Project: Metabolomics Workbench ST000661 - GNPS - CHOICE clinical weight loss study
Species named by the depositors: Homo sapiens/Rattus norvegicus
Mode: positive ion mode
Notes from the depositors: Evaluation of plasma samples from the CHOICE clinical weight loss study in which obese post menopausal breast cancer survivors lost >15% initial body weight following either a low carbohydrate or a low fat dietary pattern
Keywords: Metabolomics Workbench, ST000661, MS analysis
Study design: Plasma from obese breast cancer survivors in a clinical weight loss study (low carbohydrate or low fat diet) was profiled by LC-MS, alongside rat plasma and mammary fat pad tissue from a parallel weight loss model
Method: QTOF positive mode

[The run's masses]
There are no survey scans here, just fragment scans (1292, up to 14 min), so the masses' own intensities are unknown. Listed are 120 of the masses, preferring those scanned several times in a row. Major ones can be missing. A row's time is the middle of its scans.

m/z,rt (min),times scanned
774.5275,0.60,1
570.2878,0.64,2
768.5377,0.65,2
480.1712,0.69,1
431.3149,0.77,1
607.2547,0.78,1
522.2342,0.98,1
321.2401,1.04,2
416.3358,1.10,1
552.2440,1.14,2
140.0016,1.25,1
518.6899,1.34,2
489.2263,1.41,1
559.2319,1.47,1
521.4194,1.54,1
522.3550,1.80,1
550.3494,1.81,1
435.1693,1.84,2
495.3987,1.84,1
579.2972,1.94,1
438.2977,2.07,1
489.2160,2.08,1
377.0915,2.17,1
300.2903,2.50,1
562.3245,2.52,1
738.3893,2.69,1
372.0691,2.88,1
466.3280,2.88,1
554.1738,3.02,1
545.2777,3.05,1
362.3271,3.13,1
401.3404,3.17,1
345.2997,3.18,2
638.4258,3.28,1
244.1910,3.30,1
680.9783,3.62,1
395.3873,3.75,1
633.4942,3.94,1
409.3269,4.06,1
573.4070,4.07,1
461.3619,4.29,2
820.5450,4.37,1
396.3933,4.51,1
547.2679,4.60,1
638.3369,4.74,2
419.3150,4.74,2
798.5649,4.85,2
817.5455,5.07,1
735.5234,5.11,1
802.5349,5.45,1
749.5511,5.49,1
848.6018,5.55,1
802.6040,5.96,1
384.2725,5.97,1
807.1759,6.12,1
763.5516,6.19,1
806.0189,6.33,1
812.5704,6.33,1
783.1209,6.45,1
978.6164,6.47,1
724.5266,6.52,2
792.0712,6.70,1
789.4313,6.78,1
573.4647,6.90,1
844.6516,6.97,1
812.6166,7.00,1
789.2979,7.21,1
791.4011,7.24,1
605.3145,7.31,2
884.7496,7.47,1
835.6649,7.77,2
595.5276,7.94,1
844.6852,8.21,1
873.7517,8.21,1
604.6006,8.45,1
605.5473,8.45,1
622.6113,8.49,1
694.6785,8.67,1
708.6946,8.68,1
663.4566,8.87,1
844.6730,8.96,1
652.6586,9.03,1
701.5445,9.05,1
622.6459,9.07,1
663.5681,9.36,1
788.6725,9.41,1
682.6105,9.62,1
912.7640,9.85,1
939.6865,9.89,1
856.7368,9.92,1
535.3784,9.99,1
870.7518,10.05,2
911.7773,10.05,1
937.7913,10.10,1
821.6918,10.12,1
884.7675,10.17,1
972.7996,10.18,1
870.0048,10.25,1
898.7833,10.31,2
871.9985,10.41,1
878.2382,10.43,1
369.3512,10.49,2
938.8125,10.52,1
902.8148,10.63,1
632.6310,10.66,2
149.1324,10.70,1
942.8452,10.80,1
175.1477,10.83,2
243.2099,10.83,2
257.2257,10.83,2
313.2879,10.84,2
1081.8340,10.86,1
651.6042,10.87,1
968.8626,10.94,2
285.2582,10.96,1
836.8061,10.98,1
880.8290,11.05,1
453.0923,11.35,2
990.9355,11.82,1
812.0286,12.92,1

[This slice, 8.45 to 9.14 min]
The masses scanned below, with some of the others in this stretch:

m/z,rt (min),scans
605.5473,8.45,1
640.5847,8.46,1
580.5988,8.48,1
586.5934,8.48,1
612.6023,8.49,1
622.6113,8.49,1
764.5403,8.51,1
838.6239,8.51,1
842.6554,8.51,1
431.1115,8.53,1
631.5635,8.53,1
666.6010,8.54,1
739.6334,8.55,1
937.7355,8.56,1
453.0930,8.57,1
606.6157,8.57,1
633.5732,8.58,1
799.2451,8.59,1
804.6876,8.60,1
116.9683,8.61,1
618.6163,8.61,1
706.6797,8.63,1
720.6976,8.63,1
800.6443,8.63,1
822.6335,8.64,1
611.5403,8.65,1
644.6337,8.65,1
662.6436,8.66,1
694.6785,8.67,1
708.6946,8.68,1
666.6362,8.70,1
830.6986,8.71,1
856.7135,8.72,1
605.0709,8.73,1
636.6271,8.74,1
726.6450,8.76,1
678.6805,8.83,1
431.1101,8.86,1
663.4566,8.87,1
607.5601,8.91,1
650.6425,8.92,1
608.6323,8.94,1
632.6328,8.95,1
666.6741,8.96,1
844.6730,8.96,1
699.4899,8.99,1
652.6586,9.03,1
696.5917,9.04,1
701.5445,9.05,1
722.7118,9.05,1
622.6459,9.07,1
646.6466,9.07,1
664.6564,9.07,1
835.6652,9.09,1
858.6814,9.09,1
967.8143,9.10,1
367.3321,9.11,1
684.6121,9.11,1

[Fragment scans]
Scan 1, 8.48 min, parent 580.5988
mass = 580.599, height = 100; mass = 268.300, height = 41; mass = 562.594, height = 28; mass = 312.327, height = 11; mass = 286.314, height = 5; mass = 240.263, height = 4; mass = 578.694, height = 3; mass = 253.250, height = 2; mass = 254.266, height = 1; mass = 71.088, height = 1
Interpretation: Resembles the [M+H]+ spectrum of Cer 38:0;O2 (m/z 596.5976); the precursor differs by -O. Formula C38H77NO2, [M+H]+. Treat the relationship as a lead only.
Assigned peaks:
  m/z 268.300 C18H38N+
  m/z 312.327 C20H42NO+
  m/z 580.599 C38H78NO2+ precursor

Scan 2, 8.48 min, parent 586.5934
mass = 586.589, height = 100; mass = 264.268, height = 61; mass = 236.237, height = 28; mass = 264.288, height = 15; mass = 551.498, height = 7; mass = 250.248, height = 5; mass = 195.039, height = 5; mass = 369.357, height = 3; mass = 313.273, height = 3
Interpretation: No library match. Ranked ion formulas (unconfirmed): C40H76NO+ 0.60. If C40H76NO+: peaks explained: 264.268 C18H34N+, 236.237 C16H30N+.

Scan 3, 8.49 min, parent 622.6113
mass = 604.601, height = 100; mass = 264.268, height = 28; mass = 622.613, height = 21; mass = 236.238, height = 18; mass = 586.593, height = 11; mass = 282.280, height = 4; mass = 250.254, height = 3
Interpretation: C40H80NO3+; most likely C40H79NO3 as [M+H]+. No structure assigned. Confidence 0.99.
Assigned peaks:
  m/z 236.238 C16H30N+
  m/z 264.268 C18H34N+
  m/z 282.280 C18H36NO+
  m/z 586.593 C40H76NO+ loss of 2 H2O
  m/z 604.601 C40H78NO2+ loss of H2O
  m/z 622.613 C40H80NO3+ precursor

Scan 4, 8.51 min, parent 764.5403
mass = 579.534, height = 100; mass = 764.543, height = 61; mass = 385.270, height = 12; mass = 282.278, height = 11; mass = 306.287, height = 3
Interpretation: Fragments are those of a phosphatidylserine. Mass fits PS 34:0, C40H78NO10P, as [M+H]+.
Assigned peaks:
  m/z 282.278 C18H36NO+
  m/z 385.270 C18H42O6P+
  m/z 579.534 C37H71O4+
  m/z 764.543 C40H79NO10P+ precursor

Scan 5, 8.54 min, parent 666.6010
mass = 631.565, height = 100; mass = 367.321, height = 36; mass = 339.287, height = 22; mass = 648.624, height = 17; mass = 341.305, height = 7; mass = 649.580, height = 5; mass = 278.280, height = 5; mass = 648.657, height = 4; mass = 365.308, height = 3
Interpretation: [M+NH4]+ of DG 18:1_20:1, C41H76O5 (rule-based lipid annotation).
Assigned peaks:
  m/z 341.305 C21H41O3+
  m/z 367.321 C23H43O3+
  m/z 631.565 C41H75O4+ loss of H2O + NH3
  m/z 649.580 C41H77O5+ loss of NH3

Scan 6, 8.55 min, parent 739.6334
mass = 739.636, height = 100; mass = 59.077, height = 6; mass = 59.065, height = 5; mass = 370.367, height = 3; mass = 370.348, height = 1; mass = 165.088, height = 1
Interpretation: Ion formula probably C47H83N2O4+. This ion alone may not settle the call.

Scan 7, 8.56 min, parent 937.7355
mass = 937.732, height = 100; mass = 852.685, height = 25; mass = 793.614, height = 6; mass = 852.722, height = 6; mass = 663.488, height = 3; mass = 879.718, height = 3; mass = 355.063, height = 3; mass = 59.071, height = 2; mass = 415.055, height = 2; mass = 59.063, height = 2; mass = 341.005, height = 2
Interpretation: Ion formula probably C52H103N2NaO8P+. This ion alone may not settle the call. Confidence 0.64.
Assigned peaks:
  m/z 793.614 C45H87NaO7P+
  m/z 879.718 C51H101NaO7P+ loss of CH2N2O
  m/z 937.732 C52H103N2NaO8P+ precursor

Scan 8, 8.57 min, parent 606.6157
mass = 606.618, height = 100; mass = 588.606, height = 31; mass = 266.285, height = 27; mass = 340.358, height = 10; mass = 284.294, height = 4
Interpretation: Composition C40H80NO2+; not identified further. Confidence 1.00.
Assigned peaks:
  m/z 266.285 C18H36N+
  m/z 284.294 C18H38NO+
  m/z 340.358 C22H46NO+
  m/z 588.606 C40H78NO+ loss of H2O
  m/z 606.618 C40H80NO2+ precursor

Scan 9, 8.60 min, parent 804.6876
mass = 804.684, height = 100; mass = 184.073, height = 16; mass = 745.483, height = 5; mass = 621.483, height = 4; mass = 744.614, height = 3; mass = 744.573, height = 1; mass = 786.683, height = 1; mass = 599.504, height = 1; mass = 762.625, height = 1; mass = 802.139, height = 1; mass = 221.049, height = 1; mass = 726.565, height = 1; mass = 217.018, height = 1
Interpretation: A weak lead: LPC 38:0, C46H94NO7P, [M+H]+. Confidence 0.55.
Assigned peaks:
  m/z 184.073 C5H15NO4P+
  m/z 621.483 C34H70O7P+
  m/z 804.684 C46H95NO7P+ precursor

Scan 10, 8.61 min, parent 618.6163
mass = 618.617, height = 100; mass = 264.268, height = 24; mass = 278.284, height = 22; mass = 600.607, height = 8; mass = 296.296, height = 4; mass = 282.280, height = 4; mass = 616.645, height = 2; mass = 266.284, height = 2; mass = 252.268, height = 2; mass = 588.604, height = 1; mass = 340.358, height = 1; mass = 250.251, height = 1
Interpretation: [M+H-H2O]+ of Cer 41:1;O2, C41H81NO3 (rule-based lipid annotation).
Assigned peaks:
  m/z 252.268 C17H34N+
  m/z 264.268 C18H34N+
  m/z 266.284 C18H36N+
  m/z 278.284 C19H36N+
  m/z 282.280 C18H36NO+
  m/z 296.296 C19H38NO+
  m/z 340.358 C22H46NO+
  m/z 600.607 C41H78NO+ loss of H2O
  m/z 618.617 C41H80NO2+ precursor

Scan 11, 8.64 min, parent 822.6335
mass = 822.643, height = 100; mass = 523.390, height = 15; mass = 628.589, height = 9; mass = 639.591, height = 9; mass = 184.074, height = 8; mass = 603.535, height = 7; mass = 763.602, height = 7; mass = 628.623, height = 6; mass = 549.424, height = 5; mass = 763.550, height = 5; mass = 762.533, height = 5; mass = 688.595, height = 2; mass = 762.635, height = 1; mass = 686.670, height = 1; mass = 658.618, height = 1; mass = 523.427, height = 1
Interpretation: Lipid: PC O-40:5 (C48H88NO7P, [M+H]+).
Assigned peaks:
  m/z 184.074 C5H15NO4P+
  m/z 523.390 C31H56O4P+
  m/z 523.427 C32H60O3P+
  m/z 603.535 C39H71O4+
  m/z 628.623 C39H82NO4+
  m/z 763.602 C46H84O6P+ loss of C2H5NO
  m/z 822.643 C48H89NO7P+ precursor

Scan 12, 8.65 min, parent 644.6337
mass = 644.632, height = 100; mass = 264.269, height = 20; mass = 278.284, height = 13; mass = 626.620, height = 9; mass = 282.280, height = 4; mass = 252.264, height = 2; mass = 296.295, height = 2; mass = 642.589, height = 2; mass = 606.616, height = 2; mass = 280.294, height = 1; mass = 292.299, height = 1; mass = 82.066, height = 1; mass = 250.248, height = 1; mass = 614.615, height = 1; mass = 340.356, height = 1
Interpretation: Composition C43H82NO2+; not identified further. Confidence 0.99.
Assigned peaks:
  m/z 264.269 C18H34N+
  m/z 278.284 C19H36N+
  m/z 282.280 C18H36NO+
  m/z 292.299 C20H38N+
  m/z 296.295 C19H38NO+
  m/z 606.616 C40H80NO2+ loss of C3H2
  m/z 644.632 C43H82NO2+ precursor

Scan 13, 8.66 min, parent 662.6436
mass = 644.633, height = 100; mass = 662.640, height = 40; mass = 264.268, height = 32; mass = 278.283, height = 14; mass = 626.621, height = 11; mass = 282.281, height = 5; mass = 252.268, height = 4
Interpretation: Lipid: Cer 43:2;O2 (C43H83NO3, [M+H]+).
Assigned peaks:
  m/z 252.268 C17H34N+
  m/z 264.268 C18H34N+
  m/z 278.283 C19H36N+
  m/z 282.281 C18H36NO+
  m/z 626.621 C43H80NO+ loss of 2 H2O
  m/z 644.633 C43H82NO2+ loss of H2O
  m/z 662.640 C43H84NO3+ precursor

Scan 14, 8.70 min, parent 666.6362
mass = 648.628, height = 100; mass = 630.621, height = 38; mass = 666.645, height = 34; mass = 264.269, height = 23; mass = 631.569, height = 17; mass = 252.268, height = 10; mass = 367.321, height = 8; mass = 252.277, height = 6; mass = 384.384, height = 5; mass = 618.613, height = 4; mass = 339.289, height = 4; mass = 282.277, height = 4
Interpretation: [M+H]+ of Cer 42:1;O3, C42H83NO4. Confidence 0.98.
Assigned peaks:
  m/z 252.268 C17H34N+
  m/z 264.269 C18H34N+
  m/z 367.321 C23H43O3+
  m/z 384.384 C24H50NO2+
  m/z 630.621 C42H80NO2+ loss of 2 H2O
  m/z 648.628 C42H82NO3+ loss of H2O
  m/z 666.645 C42H84NO4+ precursor

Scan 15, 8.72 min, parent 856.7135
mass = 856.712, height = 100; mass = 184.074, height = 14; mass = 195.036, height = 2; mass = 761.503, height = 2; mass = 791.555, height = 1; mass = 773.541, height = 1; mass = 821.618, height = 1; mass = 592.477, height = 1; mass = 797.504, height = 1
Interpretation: [M+H]+ of PC O-42:2, C50H98NO7P (rule-based lipid annotation). Only the total of carbons and double bonds is known.
Assigned peaks:
  m/z 184.074 C5H15NO4P+
  m/z 856.712 C50H99NO7P+ precursor

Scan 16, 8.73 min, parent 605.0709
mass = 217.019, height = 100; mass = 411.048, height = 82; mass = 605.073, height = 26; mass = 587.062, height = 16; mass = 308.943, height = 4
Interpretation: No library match. Ranked ion formulas (unconfirmed): C19H26O20P+ 0.21; C21H21N2O19+ 0.13. Neutral losses: H2O to 587.062.

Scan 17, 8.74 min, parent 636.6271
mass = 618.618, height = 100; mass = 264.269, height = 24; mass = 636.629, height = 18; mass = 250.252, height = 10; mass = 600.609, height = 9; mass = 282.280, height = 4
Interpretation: C41H82NO3+; most likely C41H81NO3 as [M+H]+. No structure assigned. Confidence 0.99.
Assigned peaks:
  m/z 250.252 C17H32N+
  m/z 264.269 C18H34N+
  m/z 600.609 C41H78NO+ loss of 2 H2O
  m/z 618.618 C41H80NO2+ loss of H2O
  m/z 636.629 C41H82NO3+ precursor

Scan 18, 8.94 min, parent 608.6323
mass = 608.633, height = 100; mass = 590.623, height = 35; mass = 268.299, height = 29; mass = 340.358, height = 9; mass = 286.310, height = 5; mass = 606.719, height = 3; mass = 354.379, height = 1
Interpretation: C40H82NO2+; most likely C40H81NO2 as [M+H]+. No structure assigned. Confidence 1.00.
Assigned peaks:
  m/z 268.299 C18H38N+
  m/z 286.310 C18H40NO+
  m/z 340.358 C22H46NO+
  m/z 590.623 C40H80NO+ loss of H2O
  m/z 608.633 C40H82NO2+ precursor

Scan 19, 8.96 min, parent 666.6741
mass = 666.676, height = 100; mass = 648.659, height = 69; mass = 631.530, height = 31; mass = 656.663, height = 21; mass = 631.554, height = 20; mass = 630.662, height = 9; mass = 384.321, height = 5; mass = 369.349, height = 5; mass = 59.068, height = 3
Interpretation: Ion formula probably C43H88NO3+.

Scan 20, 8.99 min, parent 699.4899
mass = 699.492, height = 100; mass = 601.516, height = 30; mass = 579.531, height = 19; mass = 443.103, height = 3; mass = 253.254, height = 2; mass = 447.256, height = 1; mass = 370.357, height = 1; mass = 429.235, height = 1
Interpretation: C37H73NaO8P+; most likely C37H73O8P as [M+Na]+. No structure assigned. Confidence 0.98.
Assigned peaks:
  m/z 253.254 C17H33O+
  m/z 579.531 C35H72NaO4+
  m/z 601.516 C37H70NaO4+ loss of H3PO4
  m/z 699.492 C37H73NaO8P+ precursor

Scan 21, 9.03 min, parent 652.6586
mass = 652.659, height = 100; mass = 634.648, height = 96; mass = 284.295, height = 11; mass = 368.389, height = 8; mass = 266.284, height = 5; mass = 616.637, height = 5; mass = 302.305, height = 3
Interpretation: Lipid Cer 42:0;O2 (C42H85NO3, [M+H]+), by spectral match. Only the total of carbons and double bonds is known.
Assigned peaks:
  m/z 266.284 C18H36N+
  m/z 284.295 C18H38NO+
  m/z 302.305 C18H40NO2+
  m/z 368.389 C24H50NO+
  m/z 616.637 C42H82NO+ loss of 2 H2O
  m/z 634.648 C42H84NO2+ loss of H2O
  m/z 652.659 C42H86NO3+ precursor

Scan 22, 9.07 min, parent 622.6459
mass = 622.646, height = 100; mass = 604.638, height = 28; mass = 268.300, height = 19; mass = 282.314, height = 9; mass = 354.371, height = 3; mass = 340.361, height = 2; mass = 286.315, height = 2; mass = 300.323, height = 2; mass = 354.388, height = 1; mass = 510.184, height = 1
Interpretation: C41H84NO2+; most likely C41H83NO2 as [M+H]+. No structure assigned. Confidence 0.98.
Assigned peaks:
  m/z 268.300 C18H38N+
  m/z 282.314 C19H40N+
  m/z 604.638 C41H82NO+ loss of H2O
  m/z 622.646 C41H84NO2+ precursor
Ranked candidates for C41H83NO2 [M+H]+:
  CCCCCCCCCCCCCCCCCCCCCCC(=O)NC(C)C(O)CCCCCCCCCCCCCCC (in silico) (11%)
  not listed (89%)

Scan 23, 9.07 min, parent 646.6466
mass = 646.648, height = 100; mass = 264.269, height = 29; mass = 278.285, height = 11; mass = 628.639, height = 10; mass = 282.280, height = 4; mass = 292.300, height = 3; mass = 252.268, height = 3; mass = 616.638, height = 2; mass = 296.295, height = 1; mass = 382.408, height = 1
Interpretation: Composition C43H84NO2+; not identified further. Confidence 0.99.
Assigned peaks:
  m/z 252.268 C17H34N+
  m/z 264.269 C18H34N+
  m/z 278.285 C19H36N+
  m/z 282.280 C18H36NO+
  m/z 292.300 C20H38N+
  m/z 296.295 C19H38NO+
  m/z 616.638 C42H82NO+ loss of CH2O
  m/z 628.639 C43H82NO+ loss of H2O
  m/z 646.648 C43H84NO2+ precursor

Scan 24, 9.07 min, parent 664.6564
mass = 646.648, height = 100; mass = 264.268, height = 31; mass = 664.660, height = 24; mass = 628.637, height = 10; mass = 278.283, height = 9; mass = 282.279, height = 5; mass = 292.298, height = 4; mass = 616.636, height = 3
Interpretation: ceramide; Cer 18:1;O2/25:0; C43H85NO3; [M+H]+.
Assigned peaks:
  m/z 264.268 C18H34N+
  m/z 278.283 C19H36N+
  m/z 282.279 C18H36NO+
  m/z 628.637 C43H82NO+ loss of 2 H2O
  m/z 646.648 C43H84NO2+ loss of H2O
  m/z 664.660 C43H86NO3+ precursor

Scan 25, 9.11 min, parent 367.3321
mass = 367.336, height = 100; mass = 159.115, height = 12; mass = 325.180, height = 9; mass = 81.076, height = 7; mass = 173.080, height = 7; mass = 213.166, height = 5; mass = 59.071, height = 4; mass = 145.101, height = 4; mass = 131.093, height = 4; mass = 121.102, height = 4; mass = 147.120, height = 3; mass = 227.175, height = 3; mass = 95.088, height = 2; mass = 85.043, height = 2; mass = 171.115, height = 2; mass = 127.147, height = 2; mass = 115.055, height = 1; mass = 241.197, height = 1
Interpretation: Ion formula probably C27H43+. This scan alone may not settle the call.

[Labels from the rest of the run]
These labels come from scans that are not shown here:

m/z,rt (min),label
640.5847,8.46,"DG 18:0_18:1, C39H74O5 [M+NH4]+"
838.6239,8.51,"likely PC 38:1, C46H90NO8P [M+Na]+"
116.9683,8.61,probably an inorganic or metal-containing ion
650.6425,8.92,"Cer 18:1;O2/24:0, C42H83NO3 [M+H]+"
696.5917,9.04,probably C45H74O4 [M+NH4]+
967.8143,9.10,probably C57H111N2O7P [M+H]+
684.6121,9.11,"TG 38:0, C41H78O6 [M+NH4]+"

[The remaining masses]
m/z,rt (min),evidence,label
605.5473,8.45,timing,probably [M+H-H2O]+ of the molecule that gives 640.5847 (DG 18:0_18:1)
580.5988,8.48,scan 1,probably C38H77NO2 [M+H]+
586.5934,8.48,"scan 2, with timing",probably [M+H-2H2O]+ of the molecule that gives 622.6113 (C40H79NO3)
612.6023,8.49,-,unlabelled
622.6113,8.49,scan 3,probably C40H79NO3 [M+H]+
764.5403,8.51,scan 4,"PS 34:0, C40H78NO10P [M+H]+"
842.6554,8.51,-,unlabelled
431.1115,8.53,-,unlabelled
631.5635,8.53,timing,probably [M+H-H2O]+ of the molecule that gives 666.6010 (DG 18:1_20:1)
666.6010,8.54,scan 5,"DG 18:1_20:1, C41H76O5 [M+NH4]+"
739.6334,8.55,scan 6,tentatively C47H83N2O4+
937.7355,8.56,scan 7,tentatively C52H103N2NaO8P+
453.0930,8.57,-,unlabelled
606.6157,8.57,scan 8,C40H80NO2+
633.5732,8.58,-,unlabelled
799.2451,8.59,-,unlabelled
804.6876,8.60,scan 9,"tentatively LPC 38:0, C46H94NO7P [M+H]+"
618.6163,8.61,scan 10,"Cer 41:1;O2, C41H81NO3 [M+H-H2O]+"
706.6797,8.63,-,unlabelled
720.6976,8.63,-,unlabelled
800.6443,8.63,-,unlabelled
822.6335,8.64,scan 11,"PC O-40:5, C48H88NO7P [M+H]+"
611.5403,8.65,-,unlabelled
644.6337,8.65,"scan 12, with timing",probably [M+H-H2O]+ of the molecule that gives 662.6436 (Cer 43:2;O2)
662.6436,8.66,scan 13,"Cer 43:2;O2, C43H83NO3 [M+H]+"
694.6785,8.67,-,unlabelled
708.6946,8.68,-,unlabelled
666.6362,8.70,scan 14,"Cer 42:1;O3, C42H83NO4 [M+H]+"
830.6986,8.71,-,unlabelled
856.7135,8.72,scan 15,"PC O-42:2, C50H98NO7P [M+H]+"
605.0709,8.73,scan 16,unlabelled
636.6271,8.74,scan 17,probably C41H81NO3 [M+H]+
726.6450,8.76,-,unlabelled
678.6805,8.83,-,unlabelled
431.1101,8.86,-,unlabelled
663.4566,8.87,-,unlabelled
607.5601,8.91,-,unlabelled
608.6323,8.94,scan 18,probably C40H81NO2 [M+H]+
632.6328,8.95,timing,probably [M+H-H2O]+ of the molecule that gives 650.6425 (Cer 18:1;O2/24:0)
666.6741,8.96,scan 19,tentatively C43H88NO3+
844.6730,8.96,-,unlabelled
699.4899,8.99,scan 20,probably C37H73O8P [M+Na]+
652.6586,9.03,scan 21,"putatively Cer 42:0;O2, C42H85NO3 [M+H]+"
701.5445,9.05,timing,probably [M+Na]+ of the molecule that gives 696.5917 (C45H74O4)
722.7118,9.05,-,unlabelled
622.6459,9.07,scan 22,probably C41H83NO2 [M+H]+
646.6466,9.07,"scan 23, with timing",probably [M+H-H2O]+ of the molecule that gives 664.6564 (Cer 18:1;O2/25:0)
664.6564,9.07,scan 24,"Cer 18:1;O2/25:0, C43H85NO3 [M+H]+"
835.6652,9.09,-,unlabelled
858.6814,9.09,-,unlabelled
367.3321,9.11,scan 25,tentatively C27H43+

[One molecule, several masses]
- At 8.46 min, 2 masses probably come from one molecule, DG 18:0_18:1 (C39H74O5): 640.5847 [M+NH4]+ and 605.5473 [M+H-H2O]+.
- At 8.49 min, 2 masses probably come from one molecule, C40H79NO3: 622.6113 [M+H]+ and 586.5934 [M+H-2H2O]+.
- At 8.54 min, 2 masses probably come from one molecule, DG 18:1_20:1 (C41H76O5): 666.6010 [M+NH4]+ and 631.5635 [M+H-H2O]+.
- At 8.66 min, 2 masses probably come from one molecule, Cer 43:2;O2 (C43H83NO3): 662.6436 [M+H]+ and 644.6337 [M+H-H2O]+.
- At 8.92 min, 2 masses probably come from one molecule, Cer 18:1;O2/24:0 (C42H83NO3): 650.6425 [M+H]+ and 632.6328 [M+H-H2O]+.
- At 9.04 min, 2 masses probably come from one molecule, C45H74O4: 696.5917 [M+NH4]+ and 701.5445 [M+Na]+.
- At 9.07 min, 2 masses probably come from one molecule, Cer 18:1;O2/25:0 (C43H85NO3): 664.6564 [M+H]+ and 646.6466 [M+H-H2O]+.